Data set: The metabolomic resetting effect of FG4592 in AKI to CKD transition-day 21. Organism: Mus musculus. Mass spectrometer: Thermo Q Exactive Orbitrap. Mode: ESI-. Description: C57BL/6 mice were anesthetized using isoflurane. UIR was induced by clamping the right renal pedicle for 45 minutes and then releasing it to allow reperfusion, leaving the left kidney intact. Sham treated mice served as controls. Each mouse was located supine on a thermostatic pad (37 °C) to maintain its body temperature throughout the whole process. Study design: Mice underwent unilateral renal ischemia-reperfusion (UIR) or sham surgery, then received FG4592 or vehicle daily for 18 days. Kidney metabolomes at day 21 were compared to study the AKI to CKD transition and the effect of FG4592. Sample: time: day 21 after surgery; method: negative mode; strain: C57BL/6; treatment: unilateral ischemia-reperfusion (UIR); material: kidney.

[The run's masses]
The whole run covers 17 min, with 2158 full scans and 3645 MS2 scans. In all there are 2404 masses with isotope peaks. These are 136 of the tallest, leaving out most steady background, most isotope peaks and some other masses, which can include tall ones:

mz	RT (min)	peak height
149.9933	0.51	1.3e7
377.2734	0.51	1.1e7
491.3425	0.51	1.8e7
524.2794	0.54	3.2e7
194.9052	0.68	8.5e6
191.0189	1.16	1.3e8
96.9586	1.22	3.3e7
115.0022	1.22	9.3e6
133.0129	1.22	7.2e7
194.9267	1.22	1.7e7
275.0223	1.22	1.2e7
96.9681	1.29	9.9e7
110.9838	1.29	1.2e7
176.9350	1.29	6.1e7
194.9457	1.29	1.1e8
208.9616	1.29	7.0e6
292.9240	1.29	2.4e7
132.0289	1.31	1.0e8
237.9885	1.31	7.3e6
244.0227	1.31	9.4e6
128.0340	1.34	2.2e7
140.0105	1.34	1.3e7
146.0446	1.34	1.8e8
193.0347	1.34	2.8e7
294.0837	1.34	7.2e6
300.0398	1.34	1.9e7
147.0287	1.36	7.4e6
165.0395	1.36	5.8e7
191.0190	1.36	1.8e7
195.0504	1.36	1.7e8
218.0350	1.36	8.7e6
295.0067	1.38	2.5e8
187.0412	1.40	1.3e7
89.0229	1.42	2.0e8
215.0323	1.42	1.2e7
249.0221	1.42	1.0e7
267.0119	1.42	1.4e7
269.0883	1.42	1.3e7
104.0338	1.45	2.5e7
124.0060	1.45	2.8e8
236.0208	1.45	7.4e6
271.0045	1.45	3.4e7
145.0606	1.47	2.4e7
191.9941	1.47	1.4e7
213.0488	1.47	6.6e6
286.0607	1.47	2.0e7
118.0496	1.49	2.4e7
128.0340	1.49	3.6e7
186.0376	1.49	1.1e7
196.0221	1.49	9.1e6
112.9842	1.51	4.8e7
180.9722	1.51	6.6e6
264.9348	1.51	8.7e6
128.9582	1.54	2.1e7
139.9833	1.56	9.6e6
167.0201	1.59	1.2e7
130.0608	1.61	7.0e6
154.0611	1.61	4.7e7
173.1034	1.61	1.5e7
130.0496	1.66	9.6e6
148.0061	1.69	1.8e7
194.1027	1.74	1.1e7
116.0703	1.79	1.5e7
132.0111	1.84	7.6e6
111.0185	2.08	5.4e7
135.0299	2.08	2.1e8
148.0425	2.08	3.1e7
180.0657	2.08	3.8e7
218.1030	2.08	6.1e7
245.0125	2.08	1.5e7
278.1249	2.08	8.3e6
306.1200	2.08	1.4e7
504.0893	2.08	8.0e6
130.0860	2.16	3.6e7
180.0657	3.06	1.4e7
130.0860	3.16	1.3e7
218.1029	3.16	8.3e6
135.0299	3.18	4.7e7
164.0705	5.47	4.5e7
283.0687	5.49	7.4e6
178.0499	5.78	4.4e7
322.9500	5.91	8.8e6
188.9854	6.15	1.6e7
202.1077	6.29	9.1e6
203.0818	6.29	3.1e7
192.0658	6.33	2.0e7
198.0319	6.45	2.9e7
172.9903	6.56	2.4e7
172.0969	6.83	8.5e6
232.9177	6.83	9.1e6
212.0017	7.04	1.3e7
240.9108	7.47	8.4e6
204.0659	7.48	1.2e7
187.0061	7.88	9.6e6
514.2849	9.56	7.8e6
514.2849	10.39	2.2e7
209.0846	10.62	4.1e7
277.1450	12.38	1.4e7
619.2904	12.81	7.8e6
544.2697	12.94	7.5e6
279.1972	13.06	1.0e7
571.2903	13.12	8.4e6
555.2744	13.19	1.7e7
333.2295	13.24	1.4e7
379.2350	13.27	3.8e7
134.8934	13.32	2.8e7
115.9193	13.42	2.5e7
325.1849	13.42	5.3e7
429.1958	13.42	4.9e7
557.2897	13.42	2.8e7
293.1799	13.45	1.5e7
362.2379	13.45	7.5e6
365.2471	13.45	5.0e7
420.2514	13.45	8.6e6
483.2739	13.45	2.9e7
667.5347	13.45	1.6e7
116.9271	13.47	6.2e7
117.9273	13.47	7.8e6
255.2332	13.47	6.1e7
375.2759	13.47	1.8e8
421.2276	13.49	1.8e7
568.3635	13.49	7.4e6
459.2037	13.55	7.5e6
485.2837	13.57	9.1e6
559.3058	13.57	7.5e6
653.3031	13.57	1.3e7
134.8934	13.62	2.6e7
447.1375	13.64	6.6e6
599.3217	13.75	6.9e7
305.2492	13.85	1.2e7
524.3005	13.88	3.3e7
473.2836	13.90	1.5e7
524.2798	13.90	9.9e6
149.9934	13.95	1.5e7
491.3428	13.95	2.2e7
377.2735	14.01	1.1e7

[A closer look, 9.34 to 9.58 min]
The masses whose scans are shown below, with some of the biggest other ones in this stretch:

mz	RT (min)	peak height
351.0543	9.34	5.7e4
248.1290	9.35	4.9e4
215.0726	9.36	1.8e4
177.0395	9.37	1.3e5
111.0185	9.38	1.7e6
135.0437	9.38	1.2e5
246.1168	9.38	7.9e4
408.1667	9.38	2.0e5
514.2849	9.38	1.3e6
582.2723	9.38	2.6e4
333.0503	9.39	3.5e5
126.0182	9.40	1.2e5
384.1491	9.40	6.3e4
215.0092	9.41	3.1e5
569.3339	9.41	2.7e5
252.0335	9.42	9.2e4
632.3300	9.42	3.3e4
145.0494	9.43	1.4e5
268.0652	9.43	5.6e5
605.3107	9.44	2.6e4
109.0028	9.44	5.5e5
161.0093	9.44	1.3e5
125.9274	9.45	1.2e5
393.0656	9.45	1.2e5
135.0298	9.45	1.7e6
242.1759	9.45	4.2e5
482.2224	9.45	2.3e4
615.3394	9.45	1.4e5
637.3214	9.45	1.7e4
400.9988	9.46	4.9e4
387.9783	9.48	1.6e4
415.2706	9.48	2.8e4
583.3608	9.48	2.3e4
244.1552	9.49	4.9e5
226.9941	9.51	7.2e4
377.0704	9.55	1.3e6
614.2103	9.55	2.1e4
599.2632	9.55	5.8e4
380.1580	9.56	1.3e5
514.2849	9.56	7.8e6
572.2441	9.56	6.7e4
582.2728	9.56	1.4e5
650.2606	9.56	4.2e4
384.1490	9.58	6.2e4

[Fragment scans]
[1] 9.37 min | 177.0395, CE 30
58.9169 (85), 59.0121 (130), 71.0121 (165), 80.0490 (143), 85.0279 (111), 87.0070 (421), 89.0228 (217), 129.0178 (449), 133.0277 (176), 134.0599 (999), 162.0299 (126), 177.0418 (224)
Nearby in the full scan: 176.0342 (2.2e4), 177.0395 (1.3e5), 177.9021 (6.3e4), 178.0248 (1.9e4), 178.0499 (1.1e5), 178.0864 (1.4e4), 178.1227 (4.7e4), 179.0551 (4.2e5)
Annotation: Ion formula C6H9O6-; adduct and structure open. (p = 1.00).
Fragment ions:
  129.0178 C5H5O4-
  89.0228 C3H5O3-
  87.0070 C3H3O3-
  85.0279 C4H5O2-
  71.0121 C3H3O2-
  59.0121 C2H3O2-

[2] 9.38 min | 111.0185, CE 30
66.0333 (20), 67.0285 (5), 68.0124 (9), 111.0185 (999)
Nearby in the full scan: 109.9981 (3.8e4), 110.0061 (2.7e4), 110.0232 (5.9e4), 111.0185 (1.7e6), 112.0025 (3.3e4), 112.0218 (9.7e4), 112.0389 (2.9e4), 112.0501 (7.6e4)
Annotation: Ion C4H3N2O2-, likely [M-H]- of C4H4N2O2; structure open.

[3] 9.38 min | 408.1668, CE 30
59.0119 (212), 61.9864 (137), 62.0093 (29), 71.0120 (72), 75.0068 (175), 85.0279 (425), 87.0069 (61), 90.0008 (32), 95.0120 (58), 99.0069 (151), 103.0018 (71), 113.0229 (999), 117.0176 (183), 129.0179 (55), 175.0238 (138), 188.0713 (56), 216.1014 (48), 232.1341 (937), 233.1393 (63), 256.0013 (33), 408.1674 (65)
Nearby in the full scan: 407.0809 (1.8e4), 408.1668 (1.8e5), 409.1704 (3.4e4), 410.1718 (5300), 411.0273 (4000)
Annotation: Mass differences fit C6H8O6 to 232.1341. By mass alone: 103.0018 C3H3O4-, 87.0069 C3H3O3-, 75.0068 C2H3O3-, 71.0120 C3H3O2-, 59.0119 C2H3O2-. Ranked ion formulas (unconfirmed): C20H26NO8-, score 0.40.

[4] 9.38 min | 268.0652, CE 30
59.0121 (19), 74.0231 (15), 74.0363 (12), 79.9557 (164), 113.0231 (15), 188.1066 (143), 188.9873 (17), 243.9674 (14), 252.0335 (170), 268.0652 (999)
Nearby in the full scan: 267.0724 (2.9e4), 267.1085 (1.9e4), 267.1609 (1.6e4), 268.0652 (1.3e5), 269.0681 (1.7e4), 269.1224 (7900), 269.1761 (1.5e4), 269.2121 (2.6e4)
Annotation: Tentative composition C12H14NO4S-. A better scan would help confirm this. (p = 0.81).
Possible structures for C12H15NO4S [M-H]- (probability):
  0.11 CC1=CC(C)(C)Nc2ccc(OS(=O)(=O)O)cc21 (in silico)
  0.89 other
Fragment ions:
  268.0652 C12H14NO4S- precursor
  252.0335 C11H10NO4S-
  188.1066 C12H14NO-
  113.0231 C5H5O3-
  74.0231 C2H4NO2-
  59.0121 C2H3O2-

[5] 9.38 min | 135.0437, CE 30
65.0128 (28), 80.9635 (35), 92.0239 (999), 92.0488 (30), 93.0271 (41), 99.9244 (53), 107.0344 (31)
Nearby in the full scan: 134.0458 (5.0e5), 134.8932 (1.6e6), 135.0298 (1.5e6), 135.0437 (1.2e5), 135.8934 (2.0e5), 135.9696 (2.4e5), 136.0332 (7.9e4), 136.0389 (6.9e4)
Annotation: Ion C8H7O2-, likely [M-H]- of C8H8O2; structure open. The spectrum may be mixed.

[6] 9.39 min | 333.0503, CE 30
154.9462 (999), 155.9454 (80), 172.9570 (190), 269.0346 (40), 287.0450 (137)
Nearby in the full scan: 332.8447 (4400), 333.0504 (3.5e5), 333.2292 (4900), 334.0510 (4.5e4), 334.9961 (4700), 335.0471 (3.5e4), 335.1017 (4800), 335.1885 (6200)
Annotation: Likely inorganic or metal-containing ion. (p = 0.80)

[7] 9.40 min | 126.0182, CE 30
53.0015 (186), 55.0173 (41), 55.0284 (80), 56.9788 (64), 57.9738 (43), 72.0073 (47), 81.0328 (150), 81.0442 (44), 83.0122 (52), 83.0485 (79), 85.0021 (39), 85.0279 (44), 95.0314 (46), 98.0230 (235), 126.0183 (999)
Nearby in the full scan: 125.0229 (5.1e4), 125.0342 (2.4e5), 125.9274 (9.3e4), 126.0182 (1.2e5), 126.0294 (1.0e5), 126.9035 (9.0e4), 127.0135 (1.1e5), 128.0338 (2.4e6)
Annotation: Ion C5H4NO3-, likely [M-H]- of C5H5NO3; structure open. The spectrum may be mixed.

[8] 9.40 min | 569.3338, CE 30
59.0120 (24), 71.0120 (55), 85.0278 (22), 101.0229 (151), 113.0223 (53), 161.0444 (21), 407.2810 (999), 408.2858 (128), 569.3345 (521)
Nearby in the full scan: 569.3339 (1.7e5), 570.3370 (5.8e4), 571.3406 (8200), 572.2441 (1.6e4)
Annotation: Ion C30H49O10-, likely [M-H]- of C30H50O10; structure open. (p = 0.93). Class: Steroids and steroid derivatives.
Fragment ions:
  407.2810 C24H39O5-
  113.0223 C5H5O3-
  101.0229 C4H5O3-
  71.0120 C3H3O2-

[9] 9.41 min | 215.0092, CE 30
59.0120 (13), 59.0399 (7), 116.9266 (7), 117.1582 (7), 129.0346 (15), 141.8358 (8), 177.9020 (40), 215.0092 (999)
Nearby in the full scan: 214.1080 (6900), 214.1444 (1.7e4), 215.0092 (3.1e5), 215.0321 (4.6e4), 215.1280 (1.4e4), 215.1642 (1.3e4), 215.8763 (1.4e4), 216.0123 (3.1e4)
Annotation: Likely inorganic or metal-containing ion. A better scan would help confirm this. (p = 0.78)

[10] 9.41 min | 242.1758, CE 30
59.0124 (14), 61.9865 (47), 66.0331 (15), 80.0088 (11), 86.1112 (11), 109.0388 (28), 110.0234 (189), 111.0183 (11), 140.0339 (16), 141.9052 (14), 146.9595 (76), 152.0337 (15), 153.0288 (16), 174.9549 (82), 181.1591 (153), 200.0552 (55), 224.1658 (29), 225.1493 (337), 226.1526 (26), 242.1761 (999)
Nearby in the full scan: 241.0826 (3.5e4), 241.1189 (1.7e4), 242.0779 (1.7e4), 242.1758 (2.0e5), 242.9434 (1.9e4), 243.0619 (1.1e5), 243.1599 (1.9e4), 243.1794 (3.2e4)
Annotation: Ion formula C13H24NO3-; adduct and structure open. (p = 0.98). Class: Fatty Acyls.
Fragment ions:
  242.1761 C13H24NO3- precursor
  225.1493 C13H21O3-
  224.1658 C13H22NO2-
  181.1591 C12H21O-
  110.0234 C5H4NO2-
  66.0331 C4H4N-
  59.0124 C2H3O2-

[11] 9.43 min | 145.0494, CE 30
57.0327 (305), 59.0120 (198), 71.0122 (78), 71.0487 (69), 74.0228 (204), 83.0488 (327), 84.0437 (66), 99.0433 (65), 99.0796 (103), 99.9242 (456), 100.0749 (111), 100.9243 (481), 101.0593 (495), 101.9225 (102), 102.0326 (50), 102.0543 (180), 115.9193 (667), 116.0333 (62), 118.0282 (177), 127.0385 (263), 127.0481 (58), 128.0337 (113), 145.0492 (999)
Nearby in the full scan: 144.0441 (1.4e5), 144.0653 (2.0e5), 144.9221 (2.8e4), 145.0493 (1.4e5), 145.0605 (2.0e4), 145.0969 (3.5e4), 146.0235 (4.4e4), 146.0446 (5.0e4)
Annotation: Mass differences fit H2O to 127.0385, CO2 to 101.0593. By mass alone: 71.0122 C3H3O2-, 59.0120 C2H3O2-, 57.0327 C3H5O-. The spectrum may be mixed.

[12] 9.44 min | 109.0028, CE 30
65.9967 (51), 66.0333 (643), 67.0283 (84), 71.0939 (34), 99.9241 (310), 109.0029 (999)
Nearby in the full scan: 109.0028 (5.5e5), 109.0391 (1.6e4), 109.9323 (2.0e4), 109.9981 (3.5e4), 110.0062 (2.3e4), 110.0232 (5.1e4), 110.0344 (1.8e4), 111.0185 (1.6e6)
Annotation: Tentative composition C4HN2O2-. Possibly formed in the source.

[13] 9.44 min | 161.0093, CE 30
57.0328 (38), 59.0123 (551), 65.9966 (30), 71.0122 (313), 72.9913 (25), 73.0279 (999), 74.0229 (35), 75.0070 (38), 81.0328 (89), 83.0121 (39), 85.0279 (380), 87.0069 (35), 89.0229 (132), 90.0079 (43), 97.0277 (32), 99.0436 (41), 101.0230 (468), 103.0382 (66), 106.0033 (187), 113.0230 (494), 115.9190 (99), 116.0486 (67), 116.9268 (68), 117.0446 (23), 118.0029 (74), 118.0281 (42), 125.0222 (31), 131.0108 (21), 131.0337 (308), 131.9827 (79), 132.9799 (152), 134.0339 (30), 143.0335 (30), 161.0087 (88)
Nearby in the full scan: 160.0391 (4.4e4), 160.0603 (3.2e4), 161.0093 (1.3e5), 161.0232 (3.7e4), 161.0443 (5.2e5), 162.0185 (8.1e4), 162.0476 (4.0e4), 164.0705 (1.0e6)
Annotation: Ranked ion formulas (unconfirmed): C5H5O6-, score 0.79. Assuming C5H5O6-: fragments: 89.0229 C3H5O3-, 73.0279 C3H5O2-, 71.0122 C3H3O2-, 59.0123 C2H3O2-. The spectrum may be mixed.

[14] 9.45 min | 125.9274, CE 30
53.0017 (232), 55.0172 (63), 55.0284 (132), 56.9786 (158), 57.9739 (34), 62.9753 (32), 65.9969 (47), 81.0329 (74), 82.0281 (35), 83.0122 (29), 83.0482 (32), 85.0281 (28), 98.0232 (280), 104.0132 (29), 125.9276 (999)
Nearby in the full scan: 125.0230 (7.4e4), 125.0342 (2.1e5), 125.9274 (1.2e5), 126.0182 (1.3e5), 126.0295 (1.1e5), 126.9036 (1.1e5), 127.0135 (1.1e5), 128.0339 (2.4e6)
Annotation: No annotation. The spectrum may be mixed.

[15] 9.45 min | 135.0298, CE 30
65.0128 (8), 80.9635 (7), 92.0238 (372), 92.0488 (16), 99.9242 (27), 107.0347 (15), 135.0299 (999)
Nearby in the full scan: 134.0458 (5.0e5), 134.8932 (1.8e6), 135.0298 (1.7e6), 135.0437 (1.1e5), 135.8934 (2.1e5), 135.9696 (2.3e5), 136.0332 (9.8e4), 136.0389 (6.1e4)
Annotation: Ion formula C5H3N4O-; adduct and structure open. A better scan would help confirm this. (p = 0.90) The spectrum may be mixed.
Fragment ions:
  135.0299 C5H3N4O- precursor
  92.0238 C4H2N3-

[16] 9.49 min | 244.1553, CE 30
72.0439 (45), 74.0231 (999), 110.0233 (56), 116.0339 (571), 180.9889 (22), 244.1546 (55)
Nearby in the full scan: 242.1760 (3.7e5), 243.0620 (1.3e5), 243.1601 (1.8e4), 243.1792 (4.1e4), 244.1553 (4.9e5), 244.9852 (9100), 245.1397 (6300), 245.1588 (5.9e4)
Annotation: Ion C12H22NO4-, likely [M-H]- of C12H23NO4; structure open. (p = 0.87). Class: Carboxylic acids and derivatives.
Fragment ions:
  244.1546 C12H22NO4- precursor
  116.0339 C4H6NO3-
  110.0233 C5H4NO2-
  74.0231 C2H4NO2-
  72.0439 C3H6NO-

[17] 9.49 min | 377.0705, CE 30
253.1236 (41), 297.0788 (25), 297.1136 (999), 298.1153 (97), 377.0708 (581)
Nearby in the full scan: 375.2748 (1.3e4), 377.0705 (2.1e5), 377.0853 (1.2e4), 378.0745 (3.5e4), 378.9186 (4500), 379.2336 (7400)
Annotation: Ion C18H17O7S-, likely [M-H]- of C18H18O7S; structure open. (p = 0.97).
Possible structures for C18H18O7S [M-H]- (probability):
  0.39 Enterolactone 3''-sulfate, O=C1OCC(Cc2cccc(OS(=O)(=O)O)c2)C1Cc1cccc(O)c1
  0.33 Enterolactone 3'-sulfate, O=C1OCC(Cc2cccc(O)c2)C1Cc1cccc(OS(=O)(=O)O)c1
  0.28 other
Fragment ions:
  297.1136 C18H17O4-
  253.1236 C17H17O2-

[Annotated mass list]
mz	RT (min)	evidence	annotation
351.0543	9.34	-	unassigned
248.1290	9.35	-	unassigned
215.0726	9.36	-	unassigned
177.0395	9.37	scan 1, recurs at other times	C6H9O6- (perhaps background, or a peak's tail)
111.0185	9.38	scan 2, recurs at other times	probably C4H4N2O2 [M-H]- (perhaps background, or a peak's tail)
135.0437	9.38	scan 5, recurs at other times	probably C8H8O2 [M-H]- (the spectrum may be mixed) (perhaps background, or a peak's tail)
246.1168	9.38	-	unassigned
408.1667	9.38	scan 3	unassigned
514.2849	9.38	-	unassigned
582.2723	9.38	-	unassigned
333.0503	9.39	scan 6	probably an inorganic or metal-containing ion
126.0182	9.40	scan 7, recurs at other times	probably C5H5NO3 [M-H]- (the spectrum may be mixed) (perhaps background, or a peak's tail)
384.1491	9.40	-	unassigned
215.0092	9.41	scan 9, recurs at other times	probably an inorganic or metal-containing ion (perhaps background, or a peak's tail)
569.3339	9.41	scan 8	probably C30H50O10 [M-H]-
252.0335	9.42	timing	probably an in-source fragment of the molecule that gives 268.0652 (tentatively C12H14NO4S-)
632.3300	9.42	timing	probably [M+NO3]- of the molecule that gives 569.3339 (C30H50O10)
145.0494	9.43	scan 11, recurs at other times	unassigned (perhaps background, or a peak's tail)
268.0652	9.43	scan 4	tentatively C12H14NO4S-
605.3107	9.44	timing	probably [M+Cl]- of the molecule that gives 569.3339 (C30H50O10)
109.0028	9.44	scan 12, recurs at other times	tentatively C4HN2O2- (perhaps background, or a peak's tail)
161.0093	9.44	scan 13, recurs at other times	unassigned (perhaps background, or a peak's tail)
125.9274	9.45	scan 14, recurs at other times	unassigned (perhaps background, or a peak's tail)
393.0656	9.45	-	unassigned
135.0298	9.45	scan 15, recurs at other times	probably C5H3N4O- (the spectrum may be mixed) (perhaps background, or a peak's tail)
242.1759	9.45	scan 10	C13H24NO3-
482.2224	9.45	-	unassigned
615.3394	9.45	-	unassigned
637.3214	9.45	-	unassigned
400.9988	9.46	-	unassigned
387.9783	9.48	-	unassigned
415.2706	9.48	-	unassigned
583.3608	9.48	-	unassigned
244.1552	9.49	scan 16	probably C12H23NO4 [M-H]-
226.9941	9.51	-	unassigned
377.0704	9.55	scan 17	probably C18H18O7S [M-H]-
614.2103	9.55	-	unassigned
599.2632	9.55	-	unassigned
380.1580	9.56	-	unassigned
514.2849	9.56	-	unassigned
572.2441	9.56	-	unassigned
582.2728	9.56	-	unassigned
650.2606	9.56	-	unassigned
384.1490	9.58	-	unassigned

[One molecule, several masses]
- At 9.41 min, 3 masses probably come from one molecule, C30H50O10: 569.3339 [M-H]-, 605.3107 [M+Cl]- and 632.3300 [M+NO3]-.